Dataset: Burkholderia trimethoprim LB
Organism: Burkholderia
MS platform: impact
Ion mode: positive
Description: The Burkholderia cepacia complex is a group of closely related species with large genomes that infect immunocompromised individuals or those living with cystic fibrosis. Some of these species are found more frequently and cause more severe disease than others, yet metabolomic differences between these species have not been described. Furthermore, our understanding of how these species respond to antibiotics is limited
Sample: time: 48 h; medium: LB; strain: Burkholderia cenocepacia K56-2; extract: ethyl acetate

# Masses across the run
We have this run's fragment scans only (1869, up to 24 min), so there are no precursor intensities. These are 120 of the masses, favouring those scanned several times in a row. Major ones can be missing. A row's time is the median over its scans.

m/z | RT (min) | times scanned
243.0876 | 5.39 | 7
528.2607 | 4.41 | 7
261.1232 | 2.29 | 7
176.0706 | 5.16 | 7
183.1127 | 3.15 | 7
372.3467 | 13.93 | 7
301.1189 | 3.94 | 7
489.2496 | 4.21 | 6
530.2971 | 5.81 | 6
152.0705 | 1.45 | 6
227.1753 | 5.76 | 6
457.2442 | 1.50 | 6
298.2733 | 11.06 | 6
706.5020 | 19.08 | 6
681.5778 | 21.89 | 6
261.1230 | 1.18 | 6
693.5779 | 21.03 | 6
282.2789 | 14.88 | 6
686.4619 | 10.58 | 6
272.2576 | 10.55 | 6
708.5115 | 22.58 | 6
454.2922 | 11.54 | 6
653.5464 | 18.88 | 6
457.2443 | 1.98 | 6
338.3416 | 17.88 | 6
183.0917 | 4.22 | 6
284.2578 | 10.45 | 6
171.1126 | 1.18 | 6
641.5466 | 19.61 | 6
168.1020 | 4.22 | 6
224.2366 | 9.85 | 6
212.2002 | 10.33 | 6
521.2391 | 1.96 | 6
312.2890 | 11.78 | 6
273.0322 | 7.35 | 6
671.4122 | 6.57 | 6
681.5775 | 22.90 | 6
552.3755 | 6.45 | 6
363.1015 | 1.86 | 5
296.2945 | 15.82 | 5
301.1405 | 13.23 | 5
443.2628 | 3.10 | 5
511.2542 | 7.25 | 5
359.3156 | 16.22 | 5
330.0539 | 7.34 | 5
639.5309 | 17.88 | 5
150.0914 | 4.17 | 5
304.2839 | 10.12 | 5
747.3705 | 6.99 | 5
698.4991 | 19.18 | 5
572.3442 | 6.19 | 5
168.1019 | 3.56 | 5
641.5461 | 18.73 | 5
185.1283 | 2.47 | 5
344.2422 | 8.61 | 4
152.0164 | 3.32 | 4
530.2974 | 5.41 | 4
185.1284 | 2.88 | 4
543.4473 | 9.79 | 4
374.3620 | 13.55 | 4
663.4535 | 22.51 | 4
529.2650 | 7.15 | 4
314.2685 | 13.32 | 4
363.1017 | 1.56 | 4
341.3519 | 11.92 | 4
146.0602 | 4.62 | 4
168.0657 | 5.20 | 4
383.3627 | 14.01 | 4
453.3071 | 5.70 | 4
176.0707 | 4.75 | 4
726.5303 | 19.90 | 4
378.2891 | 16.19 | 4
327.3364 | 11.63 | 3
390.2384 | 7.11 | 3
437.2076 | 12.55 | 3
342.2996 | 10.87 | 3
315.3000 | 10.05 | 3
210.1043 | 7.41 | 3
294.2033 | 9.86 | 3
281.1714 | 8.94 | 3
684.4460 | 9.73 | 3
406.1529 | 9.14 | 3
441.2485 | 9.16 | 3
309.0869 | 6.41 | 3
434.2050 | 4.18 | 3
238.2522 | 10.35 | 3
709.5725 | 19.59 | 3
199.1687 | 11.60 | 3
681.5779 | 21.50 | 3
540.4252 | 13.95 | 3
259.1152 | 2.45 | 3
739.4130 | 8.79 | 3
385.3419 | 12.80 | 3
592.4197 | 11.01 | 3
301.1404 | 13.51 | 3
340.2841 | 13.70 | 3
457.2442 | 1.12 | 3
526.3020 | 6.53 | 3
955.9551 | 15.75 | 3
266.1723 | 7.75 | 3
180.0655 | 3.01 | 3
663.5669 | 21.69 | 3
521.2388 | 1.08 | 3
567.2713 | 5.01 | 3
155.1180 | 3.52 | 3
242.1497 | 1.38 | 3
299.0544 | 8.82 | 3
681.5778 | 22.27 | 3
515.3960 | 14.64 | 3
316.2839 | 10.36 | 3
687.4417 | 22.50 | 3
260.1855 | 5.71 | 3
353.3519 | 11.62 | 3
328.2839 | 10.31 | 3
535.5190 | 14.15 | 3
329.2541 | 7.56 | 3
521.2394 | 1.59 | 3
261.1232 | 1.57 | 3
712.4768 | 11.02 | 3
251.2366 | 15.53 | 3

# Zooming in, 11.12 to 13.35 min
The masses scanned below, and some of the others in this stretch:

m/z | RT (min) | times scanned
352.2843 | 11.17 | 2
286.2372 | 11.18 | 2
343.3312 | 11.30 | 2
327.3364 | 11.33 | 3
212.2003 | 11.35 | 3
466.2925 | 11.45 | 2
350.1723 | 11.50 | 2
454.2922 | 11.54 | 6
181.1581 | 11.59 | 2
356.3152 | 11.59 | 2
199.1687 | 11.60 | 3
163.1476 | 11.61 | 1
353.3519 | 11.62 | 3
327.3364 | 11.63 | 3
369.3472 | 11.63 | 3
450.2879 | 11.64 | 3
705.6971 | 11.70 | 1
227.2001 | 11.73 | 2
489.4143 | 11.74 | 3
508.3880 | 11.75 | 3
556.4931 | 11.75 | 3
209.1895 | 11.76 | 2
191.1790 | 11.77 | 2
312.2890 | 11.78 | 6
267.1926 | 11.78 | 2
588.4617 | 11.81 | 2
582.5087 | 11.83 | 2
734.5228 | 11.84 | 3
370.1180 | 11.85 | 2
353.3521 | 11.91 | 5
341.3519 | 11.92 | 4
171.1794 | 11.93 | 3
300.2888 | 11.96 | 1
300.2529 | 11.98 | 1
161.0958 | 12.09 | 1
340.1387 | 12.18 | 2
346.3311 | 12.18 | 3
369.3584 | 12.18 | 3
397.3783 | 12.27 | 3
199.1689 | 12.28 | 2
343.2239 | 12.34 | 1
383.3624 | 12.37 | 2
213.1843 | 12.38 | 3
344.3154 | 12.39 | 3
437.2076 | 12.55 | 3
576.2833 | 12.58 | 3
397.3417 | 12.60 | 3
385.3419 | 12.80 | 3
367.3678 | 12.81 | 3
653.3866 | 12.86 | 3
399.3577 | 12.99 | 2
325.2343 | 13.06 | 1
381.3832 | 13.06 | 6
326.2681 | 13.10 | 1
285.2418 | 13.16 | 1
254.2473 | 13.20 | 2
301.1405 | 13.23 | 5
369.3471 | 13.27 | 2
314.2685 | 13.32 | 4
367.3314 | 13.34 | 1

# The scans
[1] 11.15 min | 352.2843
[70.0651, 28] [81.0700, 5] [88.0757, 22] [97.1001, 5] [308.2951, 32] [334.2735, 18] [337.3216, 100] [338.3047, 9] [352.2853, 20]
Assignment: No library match. Formula: undetermined. Mass differences fit H2O to 334.2735, CO2 to 308.2951. By mass alone: 88.0757 C4H10NO+, 81.0700 C6H9+, 70.0651 C4H8N+. Often a marker: 70.0651 (proline immonium); isomers are possible.

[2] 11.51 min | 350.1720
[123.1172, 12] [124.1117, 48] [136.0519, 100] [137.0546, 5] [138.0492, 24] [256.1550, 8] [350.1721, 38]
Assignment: Tentative composition C20H25NNaO3+. This ion alone may not settle the call. Estimated probability 0.64.

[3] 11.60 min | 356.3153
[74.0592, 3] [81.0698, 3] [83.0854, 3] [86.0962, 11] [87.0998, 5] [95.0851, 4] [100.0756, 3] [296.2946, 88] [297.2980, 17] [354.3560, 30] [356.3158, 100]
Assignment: Assigned ions: 296.2946 C19H38NO+, 86.0962 C5H12N+. Ion C21H42NO3+, likely [M+H]+ of C21H41NO3; structure open. Estimated probability 0.87.

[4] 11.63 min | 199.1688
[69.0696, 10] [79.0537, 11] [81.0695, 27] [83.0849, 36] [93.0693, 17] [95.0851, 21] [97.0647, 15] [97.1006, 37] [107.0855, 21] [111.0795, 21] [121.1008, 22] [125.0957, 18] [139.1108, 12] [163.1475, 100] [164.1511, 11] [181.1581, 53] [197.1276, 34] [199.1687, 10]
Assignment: Assigned ions: 181.1581 C12H21O+, 163.1475 C12H19+, 121.1008 C9H13+, 97.1006 C7H13+, 83.0849 C6H11+, 81.0695 C6H9+. [M+H]+ of C12H22O2, probably 5-Dodecanolide, CCCCCCCC1CCCC(=O)O1. Estimated probability 0.71. Class: Lactones.
Candidates for C12H22O2 [M+H]+, with the chance of each:
  5-Dodecanolide, CCCCCCCC1CCCC(=O)O1: 0.71
  gamma-Dodecalactone, CCCCCCCCC1CCC(=O)O1: 0.05
  7-Hexyloxepan-2-one, CCCCCCC1CCCCC(=O)O1: 0.05
  none of these: 0.19

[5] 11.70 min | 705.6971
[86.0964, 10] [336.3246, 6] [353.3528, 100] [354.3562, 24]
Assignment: Ion C44H89N4O2+, likely [2M+H]+ of C22H44N2O; structure open. This ion alone may not settle the call. Estimated probability 0.74.

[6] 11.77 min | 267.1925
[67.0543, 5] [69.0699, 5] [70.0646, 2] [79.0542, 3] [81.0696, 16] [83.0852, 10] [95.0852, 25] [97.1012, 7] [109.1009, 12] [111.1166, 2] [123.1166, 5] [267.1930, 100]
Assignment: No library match. Formula: undetermined. By mass alone: 111.1166 C8H15+, 97.1012 C7H13+, 83.0852 C6H11+, 69.0699 C5H9+, 67.0543 C5H7+.

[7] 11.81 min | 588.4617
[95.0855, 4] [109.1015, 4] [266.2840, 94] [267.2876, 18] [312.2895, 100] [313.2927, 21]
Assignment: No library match. Ranked ion formulas (unconfirmed): C36H62NO5+, score 0.58. Under C36H62NO5+: assigned ions: 312.2895 C19H38NO2+, 266.2840 C18H36N+.

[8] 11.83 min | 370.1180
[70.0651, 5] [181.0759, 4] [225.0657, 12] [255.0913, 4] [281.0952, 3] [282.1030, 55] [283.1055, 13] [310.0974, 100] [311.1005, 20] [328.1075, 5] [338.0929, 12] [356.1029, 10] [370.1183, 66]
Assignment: Fragment formulas: 310.0974 C20H12N3O+, 282.1030 C19H12N3+. [M+H]+ of C22H15N3O3; a weak lead is COC(=O)c1cc2c([nH]c3ccccc32)c(C(=O)c2c[nH]c3ccccc23)n1 or something close to it. Estimated probability 0.51.
Candidates for C22H15N3O3 [M+H]+, with the chance of each:
  COC(=O)c1cc2c([nH]c3ccccc32)c(C(=O)c2c[nH]c3ccccc23)n1: 0.41
  COC(=O)c1cc2c([nH]c3ccccc32)c(=O)c(-c2c[nH]c3ccccc23)n1 (in silico): 0.06
  none of these: 0.53

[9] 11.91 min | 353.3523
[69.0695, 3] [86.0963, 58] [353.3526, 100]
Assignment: Ion C22H45N2O+, likely [M+H]+ of C22H44N2O; structure open. This scan alone may not settle the call. Estimated probability 0.89.

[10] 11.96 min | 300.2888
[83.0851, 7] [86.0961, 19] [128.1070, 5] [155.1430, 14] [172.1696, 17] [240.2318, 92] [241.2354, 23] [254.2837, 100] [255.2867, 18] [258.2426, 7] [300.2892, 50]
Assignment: Fragment formulas: 254.2837 C17H36N+, 240.2318 C15H30NO+. Likely CCCCCCCCCCCCNC(C(=O)O)C(C)CC or a close isomer (C18H37NO2, [M+H]+). Estimated probability 0.78. Class: Carboxylic acids and derivatives.

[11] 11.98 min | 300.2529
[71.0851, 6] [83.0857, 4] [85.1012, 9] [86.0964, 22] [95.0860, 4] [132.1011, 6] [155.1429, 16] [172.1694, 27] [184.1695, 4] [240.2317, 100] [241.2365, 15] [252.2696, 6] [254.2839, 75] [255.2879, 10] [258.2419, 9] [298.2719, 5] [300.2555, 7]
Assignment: Peaks explained: 240.2317 C15H30NO+, 172.1694 C10H22NO+. Ion C17H34NO3+, likely [M+H]+ of C17H33NO3; structure open. Estimated probability 0.88.

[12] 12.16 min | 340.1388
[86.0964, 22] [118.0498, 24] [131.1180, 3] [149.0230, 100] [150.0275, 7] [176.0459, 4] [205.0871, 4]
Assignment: Fragment formulas: 205.0871 C12H13O3+, 149.0230 C8H5O3+, 118.0498 C4H8NO3+, 86.0964 C5H12N+. Tentative composition C16H22NO7+. Estimated probability 0.73.

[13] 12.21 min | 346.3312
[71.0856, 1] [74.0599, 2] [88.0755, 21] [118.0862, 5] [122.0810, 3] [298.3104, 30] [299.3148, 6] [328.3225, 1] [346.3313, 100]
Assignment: Assigned ions: 328.3225 C20H42NO2+, 298.3104 C19H40NO+, 122.0810 C4H12NO3+, 118.0862 C5H12NO2+, 88.0755 C4H10NO+, 74.0599 C3H8NO+. [M+H]+ of C20H43NO3; a weak lead is N,N-bis(2-hydroxyethyl)hexadecan-1-amine oxide, CCCCCCCCCCCCCCCC[N+]([O-])(CCO)CCO or something close to it. Estimated probability 0.59. Class: Organonitrogen compounds.

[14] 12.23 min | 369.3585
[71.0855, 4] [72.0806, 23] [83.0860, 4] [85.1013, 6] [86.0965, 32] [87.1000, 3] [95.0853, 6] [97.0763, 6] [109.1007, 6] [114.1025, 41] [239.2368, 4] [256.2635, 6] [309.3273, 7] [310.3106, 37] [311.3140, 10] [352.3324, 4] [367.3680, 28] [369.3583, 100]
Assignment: Ion C21H45N4O+, likely [M+H]+ of C21H44N4O; structure open. Estimated probability 0.93.
Candidates for C21H44N4O [M+H]+, with the chance of each:
  N-[4-(diaminomethylideneamino)butyl]hexadecanamide, CCCCCCCCCCCCCCCC(=O)NCCCCN=C(N)N: 0.18
  none of these: 0.82

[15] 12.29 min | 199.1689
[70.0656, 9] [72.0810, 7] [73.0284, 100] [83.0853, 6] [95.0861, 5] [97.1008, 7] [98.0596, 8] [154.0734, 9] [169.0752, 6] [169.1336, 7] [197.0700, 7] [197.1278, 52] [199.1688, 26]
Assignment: Fragment formulas: 97.1008 C7H13+, 95.0861 C7H11+, 83.0853 C6H11+, 73.0284 C3H5O2+. Probably FA 12:1, C12H22O2, as [M+H]+. Estimated probability 0.84.

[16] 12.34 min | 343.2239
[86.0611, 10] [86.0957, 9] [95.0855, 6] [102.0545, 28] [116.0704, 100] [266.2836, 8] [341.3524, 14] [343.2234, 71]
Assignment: Ion formula C20H32NaO3+; adduct and structure open. This scan alone may not settle the call. Much of the strong signal is not assigned to this ion.

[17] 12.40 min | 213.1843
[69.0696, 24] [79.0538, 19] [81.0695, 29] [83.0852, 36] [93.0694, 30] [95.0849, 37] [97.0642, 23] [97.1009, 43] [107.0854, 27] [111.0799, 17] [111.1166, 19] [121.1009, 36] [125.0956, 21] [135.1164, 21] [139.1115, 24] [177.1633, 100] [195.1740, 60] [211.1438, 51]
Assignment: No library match. Formula: undetermined. Mass differences fit H2O to 195.1740, 2 H2O to 177.1633. By mass alone: 97.1009 C7H13+, 95.0849 C7H11+, 83.0852 C6H11+, 81.0695 C6H9+, 69.0696 C5H9+.

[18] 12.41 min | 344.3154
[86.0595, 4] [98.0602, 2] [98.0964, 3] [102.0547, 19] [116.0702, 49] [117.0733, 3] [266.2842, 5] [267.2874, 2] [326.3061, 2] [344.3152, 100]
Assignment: Assigned product ions: 266.2842 C18H36N+, 116.0702 C5H10NO2+, 102.0547 C4H8NO2+, 86.0595 C4H8NO+. Likely CCCCCCCCCCCCCCCCNC(C(=O)O)C(C)O or a close isomer (C20H41NO3, [M+H]+). Estimated probability 0.84. Class: Carboxylic acids and derivatives.

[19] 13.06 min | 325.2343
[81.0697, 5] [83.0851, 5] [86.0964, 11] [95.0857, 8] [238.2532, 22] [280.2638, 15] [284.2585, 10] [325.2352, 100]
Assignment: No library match. Formula: undetermined. By mass alone: 95.0857 C7H11+, 86.0964 C5H12N+, 83.0851 C6H11+, 81.0697 C6H9+. Often a marker: 86.0964 (leucine or isoleucine immonium); isomers are possible.

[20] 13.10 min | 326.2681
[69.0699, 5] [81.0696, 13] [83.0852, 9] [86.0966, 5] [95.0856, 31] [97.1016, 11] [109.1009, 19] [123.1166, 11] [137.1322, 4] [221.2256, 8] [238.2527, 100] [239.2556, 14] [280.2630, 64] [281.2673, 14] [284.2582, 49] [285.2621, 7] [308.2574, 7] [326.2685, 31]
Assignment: Fragment formulas: 280.2630 C18H34NO+, 238.2527 C16H32N+. Ion C19H36NO3+, likely [M+H]+ of C19H35NO3; structure open. Estimated probability 0.91. Class: Carboxylic acids and derivatives.
Candidates for C19H35NO3 [M+H]+, with the chance of each:
  CCCCCCC=CCCCCCCCC(NC(C)=O)C(=O)O (in silico): 0.12
  none of these: 0.88

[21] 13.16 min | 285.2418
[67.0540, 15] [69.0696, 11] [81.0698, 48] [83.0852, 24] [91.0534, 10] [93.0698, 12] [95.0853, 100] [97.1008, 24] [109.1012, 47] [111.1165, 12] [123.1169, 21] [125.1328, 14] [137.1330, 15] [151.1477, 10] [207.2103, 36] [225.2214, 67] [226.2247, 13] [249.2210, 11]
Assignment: Assigned ions: 225.2214 C15H29O+, 207.2103 C15H27+, 109.1012 C8H13+, 97.1008 C7H13+, 95.0853 C7H11+, 81.0698 C6H9+. Ion formula C17H33O3+; adduct and structure open. Estimated probability 0.99.

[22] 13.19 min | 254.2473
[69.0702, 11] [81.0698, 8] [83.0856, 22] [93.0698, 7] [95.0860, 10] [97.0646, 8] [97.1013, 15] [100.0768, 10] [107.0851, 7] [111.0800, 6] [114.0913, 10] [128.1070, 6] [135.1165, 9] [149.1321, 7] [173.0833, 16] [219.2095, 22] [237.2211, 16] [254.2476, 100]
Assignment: Peaks explained: 237.2211 C16H29O+, 219.2095 C16H27+, 97.1013 C7H13+, 95.0860 C7H11+, 83.0856 C6H11+, 69.0702 C5H9+. Ion formula C16H32NO+; adduct and structure open. Estimated probability 0.99. Class: Fatty Acyls.

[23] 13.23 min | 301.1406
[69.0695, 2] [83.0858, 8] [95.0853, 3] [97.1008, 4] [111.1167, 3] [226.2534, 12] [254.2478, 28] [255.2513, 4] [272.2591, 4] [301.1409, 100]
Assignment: Tentative composition C16H22NaO4+. This scan alone may not settle the call.

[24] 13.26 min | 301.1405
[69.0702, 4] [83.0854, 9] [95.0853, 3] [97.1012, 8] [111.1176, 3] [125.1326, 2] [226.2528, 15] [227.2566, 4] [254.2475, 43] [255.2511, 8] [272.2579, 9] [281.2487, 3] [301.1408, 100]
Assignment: Tentative composition C16H22NaO4+. This scan alone may not settle the call.

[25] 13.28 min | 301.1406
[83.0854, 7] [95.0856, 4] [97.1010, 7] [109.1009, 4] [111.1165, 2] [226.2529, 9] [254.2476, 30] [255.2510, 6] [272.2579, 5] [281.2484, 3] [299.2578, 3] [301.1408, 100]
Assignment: Tentative composition C16H22NaO4+. This scan alone may not settle the call.

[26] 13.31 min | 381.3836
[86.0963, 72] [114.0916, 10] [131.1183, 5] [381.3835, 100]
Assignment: Assigned product ions: 131.1183 C6H15N2O+, 114.0916 C6H12NO+, 86.0963 C5H12N+. Tentative composition C24H49N2O+. Estimated probability 0.88.

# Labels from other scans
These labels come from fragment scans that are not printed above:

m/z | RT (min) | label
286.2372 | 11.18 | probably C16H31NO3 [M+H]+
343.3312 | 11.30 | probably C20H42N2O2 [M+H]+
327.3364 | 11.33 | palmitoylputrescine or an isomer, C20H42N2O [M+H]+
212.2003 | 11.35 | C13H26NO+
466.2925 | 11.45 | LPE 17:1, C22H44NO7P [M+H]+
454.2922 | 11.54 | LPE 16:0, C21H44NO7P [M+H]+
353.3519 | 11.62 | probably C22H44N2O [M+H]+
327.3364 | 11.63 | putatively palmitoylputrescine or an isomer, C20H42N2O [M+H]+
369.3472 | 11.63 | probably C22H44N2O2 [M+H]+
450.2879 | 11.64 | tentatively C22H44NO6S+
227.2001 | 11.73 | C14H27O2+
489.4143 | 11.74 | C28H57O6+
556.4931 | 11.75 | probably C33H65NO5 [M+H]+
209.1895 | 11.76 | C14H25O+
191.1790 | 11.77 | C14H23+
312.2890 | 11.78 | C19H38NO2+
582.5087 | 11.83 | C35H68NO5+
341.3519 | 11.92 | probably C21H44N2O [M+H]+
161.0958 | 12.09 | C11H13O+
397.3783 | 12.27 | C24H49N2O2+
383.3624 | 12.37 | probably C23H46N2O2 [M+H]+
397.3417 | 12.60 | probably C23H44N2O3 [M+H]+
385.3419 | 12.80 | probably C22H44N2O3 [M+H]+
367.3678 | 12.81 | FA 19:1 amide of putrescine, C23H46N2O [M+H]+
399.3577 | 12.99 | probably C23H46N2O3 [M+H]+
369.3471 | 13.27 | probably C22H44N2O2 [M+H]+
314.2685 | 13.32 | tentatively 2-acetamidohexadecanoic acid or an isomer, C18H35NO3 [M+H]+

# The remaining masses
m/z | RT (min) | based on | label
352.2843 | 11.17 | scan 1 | unlabelled
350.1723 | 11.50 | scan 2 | tentatively C20H25NNaO3+
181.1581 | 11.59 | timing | probably [M+H-H2O]+ of the molecule that gives 199.1687 (likely 5-Dodecanolide)
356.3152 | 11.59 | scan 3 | probably C21H41NO3 [M+H]+
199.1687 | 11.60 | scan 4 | likely 5-Dodecanolide, C12H22O2 [M+H]+
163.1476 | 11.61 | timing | probably [M+H-2H2O]+ of the molecule that gives 199.1687 (likely 5-Dodecanolide)
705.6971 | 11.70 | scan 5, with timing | probably [2M+H]+ of the molecule that gives 353.3519 (C22H44N2O)
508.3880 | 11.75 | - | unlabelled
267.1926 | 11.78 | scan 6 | unlabelled
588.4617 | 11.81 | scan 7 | unlabelled
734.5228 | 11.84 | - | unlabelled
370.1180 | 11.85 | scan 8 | tentatively COC(=O)c1cc2c([nH]c3ccccc32)c(C(=O)c2c[nH]c3ccccc23)n1 or an isomer, C22H15N3O3 [M+H]+
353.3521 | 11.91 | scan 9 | probably C22H44N2O [M+H]+
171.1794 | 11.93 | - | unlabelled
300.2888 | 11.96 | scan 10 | likely CCCCCCCCCCCCNC(C(=O)O)C(C)CC or an isomer, C18H37NO2 [M+H]+
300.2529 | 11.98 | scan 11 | probably C17H33NO3 [M+H]+
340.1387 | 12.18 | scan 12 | tentatively C16H22NO7+
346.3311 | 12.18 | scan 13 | tentatively N,N-bis(2-hydroxyethyl)hexadecan-1-amine oxide or an isomer, C20H43NO3 [M+H]+, usually a lab contaminant
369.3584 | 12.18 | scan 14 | probably C21H44N4O [M+H]+
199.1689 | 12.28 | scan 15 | likely FA 12:1, C12H22O2 [M+H]+
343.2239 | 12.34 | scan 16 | probably C20H32NaO3+ (the spectrum may be mixed)
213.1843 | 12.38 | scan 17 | unlabelled
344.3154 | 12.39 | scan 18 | likely CCCCCCCCCCCCCCCCNC(C(=O)O)C(C)O or an isomer, C20H41NO3 [M+H]+
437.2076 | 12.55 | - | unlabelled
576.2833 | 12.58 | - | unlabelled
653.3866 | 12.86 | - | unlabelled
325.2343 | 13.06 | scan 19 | unlabelled
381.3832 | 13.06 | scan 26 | tentatively C24H49N2O+
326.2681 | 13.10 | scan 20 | probably C19H35NO3 [M+H]+
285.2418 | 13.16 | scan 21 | C17H33O3+
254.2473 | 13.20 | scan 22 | C16H32NO+
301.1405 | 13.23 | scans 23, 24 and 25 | tentatively C16H22NaO4+
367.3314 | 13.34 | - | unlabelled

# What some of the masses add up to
- At 11.60 min, 3 masses probably come from one molecule, likely 5-Dodecanolide (C12H22O2): 199.1687 [M+H]+, 181.1581 [M+H-H2O]+ and 163.1476 [M+H-2H2O]+.
- At 11.62 min, 2 masses probably come from one molecule, C22H44N2O: 353.3519 [M+H]+ and 705.6971 [2M+H]+.